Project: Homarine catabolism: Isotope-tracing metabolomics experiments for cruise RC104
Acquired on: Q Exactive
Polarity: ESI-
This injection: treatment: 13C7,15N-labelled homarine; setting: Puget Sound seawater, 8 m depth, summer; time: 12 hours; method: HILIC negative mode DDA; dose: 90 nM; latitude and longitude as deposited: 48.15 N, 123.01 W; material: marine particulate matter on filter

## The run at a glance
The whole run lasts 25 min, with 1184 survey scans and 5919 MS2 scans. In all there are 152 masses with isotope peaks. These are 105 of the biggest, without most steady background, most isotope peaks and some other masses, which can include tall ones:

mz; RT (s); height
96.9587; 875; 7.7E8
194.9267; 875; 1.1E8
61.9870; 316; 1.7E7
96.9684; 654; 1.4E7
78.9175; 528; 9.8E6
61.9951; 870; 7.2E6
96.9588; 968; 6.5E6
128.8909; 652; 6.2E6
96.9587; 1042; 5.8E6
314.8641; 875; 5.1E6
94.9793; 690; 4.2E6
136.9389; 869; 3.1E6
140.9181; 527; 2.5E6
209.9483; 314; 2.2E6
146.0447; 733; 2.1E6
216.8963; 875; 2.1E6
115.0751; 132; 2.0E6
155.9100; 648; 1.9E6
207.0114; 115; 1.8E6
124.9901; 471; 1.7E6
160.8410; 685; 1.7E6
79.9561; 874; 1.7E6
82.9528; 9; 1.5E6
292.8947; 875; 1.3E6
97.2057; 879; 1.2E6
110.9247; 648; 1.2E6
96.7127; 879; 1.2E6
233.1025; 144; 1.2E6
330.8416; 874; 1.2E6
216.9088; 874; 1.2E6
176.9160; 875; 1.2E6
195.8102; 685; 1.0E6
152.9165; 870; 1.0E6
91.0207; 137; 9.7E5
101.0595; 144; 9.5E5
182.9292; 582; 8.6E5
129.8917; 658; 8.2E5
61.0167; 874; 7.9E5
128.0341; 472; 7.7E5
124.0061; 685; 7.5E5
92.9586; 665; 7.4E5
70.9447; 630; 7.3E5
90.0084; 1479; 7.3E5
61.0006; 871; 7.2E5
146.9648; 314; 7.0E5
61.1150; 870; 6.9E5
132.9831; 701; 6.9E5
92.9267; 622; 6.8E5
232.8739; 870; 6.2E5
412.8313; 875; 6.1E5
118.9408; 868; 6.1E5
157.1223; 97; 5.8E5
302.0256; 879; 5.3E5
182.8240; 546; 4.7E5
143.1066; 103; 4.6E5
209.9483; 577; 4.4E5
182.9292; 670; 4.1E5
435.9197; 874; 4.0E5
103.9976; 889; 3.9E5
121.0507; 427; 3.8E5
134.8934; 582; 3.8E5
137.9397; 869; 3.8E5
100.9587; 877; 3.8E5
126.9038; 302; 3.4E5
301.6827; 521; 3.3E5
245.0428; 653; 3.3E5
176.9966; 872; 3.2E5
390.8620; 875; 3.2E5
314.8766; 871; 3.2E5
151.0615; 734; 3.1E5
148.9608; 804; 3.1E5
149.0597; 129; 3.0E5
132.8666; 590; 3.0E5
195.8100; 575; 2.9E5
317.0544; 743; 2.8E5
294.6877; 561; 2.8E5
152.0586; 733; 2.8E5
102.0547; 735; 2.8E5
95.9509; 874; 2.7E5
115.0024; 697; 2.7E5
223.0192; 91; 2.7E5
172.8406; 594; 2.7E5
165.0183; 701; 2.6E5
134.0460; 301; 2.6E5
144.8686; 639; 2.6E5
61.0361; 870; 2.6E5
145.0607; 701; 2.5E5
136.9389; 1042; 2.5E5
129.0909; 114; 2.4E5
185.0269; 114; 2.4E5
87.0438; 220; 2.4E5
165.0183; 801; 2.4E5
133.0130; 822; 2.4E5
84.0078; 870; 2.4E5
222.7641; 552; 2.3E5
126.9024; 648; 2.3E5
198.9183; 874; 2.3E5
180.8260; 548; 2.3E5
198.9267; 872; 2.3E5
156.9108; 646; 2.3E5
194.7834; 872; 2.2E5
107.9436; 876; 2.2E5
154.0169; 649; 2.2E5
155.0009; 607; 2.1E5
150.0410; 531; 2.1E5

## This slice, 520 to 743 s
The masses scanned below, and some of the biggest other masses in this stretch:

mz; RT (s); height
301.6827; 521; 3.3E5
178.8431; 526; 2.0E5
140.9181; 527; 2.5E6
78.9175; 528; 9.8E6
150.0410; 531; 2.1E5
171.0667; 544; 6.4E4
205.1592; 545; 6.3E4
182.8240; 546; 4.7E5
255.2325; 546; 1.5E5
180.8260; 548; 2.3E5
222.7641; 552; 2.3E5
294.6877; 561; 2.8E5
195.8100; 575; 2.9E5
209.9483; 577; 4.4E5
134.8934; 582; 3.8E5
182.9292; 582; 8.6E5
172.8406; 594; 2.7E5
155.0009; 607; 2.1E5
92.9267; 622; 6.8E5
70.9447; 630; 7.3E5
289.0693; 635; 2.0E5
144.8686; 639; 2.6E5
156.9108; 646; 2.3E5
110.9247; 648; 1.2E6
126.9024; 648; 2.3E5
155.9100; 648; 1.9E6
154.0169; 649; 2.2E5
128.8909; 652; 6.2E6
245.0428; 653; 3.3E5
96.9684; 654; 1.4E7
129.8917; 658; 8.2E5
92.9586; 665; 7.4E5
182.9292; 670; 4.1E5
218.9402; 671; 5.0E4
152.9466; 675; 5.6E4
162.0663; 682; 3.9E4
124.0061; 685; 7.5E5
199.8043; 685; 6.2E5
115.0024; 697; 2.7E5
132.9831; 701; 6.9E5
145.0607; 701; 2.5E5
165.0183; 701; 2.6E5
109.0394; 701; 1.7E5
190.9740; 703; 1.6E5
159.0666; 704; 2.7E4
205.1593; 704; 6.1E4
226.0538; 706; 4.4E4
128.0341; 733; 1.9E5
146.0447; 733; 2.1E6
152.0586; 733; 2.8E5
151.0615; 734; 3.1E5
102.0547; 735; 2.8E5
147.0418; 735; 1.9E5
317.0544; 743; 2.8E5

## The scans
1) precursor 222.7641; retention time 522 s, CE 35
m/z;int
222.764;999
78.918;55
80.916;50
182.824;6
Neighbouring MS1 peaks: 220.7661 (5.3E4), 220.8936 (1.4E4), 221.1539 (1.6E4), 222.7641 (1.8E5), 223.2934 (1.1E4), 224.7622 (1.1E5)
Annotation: Reads as inorganic or metal-containing ion.

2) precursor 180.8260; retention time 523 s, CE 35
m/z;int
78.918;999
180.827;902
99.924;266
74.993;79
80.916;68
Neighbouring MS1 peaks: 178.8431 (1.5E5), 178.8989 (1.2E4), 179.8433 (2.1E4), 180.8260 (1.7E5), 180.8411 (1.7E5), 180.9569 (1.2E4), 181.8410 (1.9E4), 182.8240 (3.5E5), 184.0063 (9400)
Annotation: Reads as inorganic or metal-containing ion. The spectrum may be mixed.

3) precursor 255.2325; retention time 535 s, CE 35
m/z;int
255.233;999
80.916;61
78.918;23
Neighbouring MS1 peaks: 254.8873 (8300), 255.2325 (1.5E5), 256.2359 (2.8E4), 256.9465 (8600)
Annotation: Likely formula C16H32O2 ([M-H]-, ion C16H31O2-).

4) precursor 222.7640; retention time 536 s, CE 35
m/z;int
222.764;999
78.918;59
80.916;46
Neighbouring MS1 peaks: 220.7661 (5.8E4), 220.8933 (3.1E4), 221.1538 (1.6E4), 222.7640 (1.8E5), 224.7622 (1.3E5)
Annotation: Reads as inorganic or metal-containing ion.

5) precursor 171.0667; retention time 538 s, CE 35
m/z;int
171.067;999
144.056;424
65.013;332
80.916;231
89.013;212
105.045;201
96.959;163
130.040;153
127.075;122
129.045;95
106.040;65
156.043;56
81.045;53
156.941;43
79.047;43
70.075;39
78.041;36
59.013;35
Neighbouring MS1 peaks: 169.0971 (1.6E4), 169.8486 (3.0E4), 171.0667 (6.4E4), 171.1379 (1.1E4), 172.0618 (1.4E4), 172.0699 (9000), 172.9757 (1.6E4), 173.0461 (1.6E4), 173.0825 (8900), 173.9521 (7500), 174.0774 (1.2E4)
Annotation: Tentative composition C9H7N4-. This ion alone may not settle the call.

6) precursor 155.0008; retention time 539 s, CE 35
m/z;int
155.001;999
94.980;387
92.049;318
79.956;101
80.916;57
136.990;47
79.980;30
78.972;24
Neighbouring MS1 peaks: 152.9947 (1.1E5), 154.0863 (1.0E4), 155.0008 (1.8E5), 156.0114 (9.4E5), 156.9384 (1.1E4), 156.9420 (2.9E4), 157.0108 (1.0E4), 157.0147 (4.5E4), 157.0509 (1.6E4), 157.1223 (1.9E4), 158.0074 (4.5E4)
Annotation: Reads as inorganic or metal-containing ion.

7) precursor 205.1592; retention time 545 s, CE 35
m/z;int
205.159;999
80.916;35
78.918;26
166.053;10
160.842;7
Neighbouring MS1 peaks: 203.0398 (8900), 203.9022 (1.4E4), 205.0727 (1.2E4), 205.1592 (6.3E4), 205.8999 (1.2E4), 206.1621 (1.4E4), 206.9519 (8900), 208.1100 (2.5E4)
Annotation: Tentative composition C14H21O-. This scan alone may not settle the call.

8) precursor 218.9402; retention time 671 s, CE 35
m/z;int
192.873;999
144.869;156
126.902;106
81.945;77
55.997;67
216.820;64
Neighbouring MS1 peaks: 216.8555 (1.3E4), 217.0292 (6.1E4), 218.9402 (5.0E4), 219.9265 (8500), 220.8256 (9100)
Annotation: Reads as inorganic or metal-containing ion.

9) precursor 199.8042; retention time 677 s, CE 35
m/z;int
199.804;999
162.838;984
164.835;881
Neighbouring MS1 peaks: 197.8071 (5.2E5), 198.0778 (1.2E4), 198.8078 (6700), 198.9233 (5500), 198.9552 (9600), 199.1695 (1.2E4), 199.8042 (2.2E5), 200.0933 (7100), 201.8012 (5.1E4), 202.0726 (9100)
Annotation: Reads as inorganic or metal-containing ion.

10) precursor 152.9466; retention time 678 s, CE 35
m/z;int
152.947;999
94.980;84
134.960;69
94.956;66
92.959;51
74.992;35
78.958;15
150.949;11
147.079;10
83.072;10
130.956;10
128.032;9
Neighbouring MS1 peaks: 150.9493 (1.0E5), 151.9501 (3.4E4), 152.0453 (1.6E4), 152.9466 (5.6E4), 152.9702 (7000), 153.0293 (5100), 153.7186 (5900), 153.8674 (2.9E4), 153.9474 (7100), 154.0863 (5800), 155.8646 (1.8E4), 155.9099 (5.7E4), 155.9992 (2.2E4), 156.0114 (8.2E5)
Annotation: Reads as inorganic or metal-containing ion.

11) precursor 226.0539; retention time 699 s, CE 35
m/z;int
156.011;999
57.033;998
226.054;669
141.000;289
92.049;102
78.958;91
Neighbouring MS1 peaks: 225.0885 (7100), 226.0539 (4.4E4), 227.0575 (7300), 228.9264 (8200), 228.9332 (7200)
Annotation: Ion formula C10H12NO3S-; adduct and structure open. This scan alone may not settle the call.

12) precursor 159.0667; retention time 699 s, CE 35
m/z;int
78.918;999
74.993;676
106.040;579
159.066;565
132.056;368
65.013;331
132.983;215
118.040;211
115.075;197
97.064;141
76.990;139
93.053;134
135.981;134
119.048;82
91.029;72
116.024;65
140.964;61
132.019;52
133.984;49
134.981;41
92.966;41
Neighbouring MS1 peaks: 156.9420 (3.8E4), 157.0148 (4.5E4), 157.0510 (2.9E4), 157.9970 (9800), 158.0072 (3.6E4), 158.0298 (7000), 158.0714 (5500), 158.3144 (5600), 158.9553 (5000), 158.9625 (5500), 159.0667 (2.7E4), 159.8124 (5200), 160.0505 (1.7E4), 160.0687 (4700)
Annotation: Tentative composition C7H11O4-. This scan alone may not settle the call. Some main peaks are unassigned, so the spectrum may be mixed.

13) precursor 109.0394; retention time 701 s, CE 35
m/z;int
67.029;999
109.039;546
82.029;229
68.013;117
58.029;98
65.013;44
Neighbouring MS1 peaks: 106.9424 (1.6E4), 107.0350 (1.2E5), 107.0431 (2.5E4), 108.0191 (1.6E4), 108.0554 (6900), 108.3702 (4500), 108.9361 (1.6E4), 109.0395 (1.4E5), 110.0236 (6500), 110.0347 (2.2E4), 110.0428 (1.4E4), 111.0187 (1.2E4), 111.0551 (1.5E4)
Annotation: Losses from the precursor: HCN to 82.029, C2H2O to 67.029. No confident formula. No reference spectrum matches.

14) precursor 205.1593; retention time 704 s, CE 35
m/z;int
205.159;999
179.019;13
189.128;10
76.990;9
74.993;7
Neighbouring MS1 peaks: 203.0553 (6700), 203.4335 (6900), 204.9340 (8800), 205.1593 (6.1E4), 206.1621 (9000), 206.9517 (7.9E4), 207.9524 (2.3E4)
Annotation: Tentative composition C14H21O-. This scan alone may not settle the call.

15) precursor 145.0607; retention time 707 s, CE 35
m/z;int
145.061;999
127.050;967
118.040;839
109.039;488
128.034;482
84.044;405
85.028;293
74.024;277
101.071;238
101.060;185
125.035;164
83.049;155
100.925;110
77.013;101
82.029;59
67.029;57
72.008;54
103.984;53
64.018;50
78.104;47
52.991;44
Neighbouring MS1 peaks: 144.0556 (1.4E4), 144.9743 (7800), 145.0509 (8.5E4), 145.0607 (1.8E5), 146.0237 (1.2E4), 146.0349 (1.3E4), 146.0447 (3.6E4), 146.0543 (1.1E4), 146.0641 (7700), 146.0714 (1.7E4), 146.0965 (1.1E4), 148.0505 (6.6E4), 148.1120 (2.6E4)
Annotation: Losses from the precursor: NH3 to 128.034, H2O to 127.050, 2 H2O to 109.039, CO2 to 101.071. No confident formula. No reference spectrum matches.

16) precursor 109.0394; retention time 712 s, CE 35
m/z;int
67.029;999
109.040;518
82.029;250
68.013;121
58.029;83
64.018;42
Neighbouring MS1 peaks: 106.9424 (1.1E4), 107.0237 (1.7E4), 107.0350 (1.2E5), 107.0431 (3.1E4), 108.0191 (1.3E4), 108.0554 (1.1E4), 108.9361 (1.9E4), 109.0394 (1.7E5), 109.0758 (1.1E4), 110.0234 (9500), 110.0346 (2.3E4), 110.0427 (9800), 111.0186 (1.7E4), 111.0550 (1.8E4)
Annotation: Losses from the precursor: HCN to 82.029, C2H2O to 67.029. No confident formula. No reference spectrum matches.

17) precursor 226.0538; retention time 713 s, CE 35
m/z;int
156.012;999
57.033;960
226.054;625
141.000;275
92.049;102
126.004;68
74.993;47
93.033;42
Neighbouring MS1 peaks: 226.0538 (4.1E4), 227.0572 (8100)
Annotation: Tentative composition C10H12NO3S-. This spectrum alone may not be enough to confirm it.

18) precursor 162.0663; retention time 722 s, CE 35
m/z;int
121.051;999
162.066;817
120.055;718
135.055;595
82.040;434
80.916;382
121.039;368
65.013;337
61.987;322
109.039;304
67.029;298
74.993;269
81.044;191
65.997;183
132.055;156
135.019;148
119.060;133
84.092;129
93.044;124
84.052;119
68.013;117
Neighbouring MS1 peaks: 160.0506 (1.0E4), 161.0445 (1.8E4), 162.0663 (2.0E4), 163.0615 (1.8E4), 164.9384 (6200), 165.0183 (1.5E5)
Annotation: Losses from the precursor: HCN to 135.055, CH2O to 132.055, C2H2O to 120.055, HNCO to 119.060. No confident formula. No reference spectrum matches.

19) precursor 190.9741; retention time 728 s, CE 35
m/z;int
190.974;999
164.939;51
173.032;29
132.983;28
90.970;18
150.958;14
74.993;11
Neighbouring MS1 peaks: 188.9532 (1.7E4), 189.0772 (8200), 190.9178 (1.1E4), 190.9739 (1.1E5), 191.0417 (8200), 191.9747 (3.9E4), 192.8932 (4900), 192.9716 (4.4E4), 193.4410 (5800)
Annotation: Reads as inorganic or metal-containing ion.

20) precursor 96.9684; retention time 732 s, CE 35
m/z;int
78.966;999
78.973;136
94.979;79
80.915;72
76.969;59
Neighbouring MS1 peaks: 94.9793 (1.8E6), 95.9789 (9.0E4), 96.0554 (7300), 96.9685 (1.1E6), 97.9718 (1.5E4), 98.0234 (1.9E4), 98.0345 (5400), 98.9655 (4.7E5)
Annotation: Reads as inorganic or metal-containing ion.

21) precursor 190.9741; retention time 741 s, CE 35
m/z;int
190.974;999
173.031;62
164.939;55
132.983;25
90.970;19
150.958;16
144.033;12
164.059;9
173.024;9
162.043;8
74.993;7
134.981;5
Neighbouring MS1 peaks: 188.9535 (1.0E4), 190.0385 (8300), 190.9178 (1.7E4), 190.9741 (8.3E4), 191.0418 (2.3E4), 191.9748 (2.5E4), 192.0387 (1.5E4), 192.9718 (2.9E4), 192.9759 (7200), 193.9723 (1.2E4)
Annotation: Reads as inorganic or metal-containing ion.

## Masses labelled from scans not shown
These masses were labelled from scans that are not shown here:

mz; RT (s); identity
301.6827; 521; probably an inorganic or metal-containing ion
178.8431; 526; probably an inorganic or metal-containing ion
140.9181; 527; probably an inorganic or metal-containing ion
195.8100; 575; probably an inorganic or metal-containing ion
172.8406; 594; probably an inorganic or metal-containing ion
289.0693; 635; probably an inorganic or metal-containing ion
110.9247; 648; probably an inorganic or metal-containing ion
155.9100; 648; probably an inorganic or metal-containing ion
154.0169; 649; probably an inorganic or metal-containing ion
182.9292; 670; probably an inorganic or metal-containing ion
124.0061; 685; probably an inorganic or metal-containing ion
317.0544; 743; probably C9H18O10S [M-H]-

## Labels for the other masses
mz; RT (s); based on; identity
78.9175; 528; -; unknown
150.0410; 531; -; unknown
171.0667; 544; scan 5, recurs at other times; tentatively C9H7N4- (perhaps background, or a peak's tail)
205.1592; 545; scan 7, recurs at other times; tentatively C14H21O- (perhaps background, or a peak's tail)
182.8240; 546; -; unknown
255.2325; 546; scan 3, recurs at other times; probably C16H32O2 [M-H]- (perhaps background, or a peak's tail)
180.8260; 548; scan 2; probably an inorganic or metal-containing ion
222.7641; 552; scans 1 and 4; probably an inorganic or metal-containing ion
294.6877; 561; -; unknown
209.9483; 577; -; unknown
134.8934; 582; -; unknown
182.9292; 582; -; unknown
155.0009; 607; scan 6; probably an inorganic or metal-containing ion
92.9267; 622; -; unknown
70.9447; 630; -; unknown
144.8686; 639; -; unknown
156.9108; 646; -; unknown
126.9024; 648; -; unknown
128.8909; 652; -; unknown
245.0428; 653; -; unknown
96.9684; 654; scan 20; probably an inorganic or metal-containing ion
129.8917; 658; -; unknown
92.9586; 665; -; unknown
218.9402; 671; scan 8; probably an inorganic or metal-containing ion
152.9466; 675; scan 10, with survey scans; probably an isotope peak of 150.9494
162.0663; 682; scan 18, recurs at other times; unknown (perhaps background, or a peak's tail)
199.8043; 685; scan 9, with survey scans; probably an isotope peak of 197.8072
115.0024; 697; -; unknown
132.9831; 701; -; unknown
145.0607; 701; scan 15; unknown
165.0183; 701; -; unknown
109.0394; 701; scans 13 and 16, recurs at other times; unknown (perhaps background, or a peak's tail)
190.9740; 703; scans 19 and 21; probably an inorganic or metal-containing ion
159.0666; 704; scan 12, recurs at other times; tentatively C7H11O4- (the spectrum may be mixed) (perhaps background, or a peak's tail)
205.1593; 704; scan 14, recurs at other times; tentatively C14H21O- (perhaps background, or a peak's tail)
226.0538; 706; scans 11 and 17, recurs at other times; probably C10H12NO3S- (perhaps background, or a peak's tail)
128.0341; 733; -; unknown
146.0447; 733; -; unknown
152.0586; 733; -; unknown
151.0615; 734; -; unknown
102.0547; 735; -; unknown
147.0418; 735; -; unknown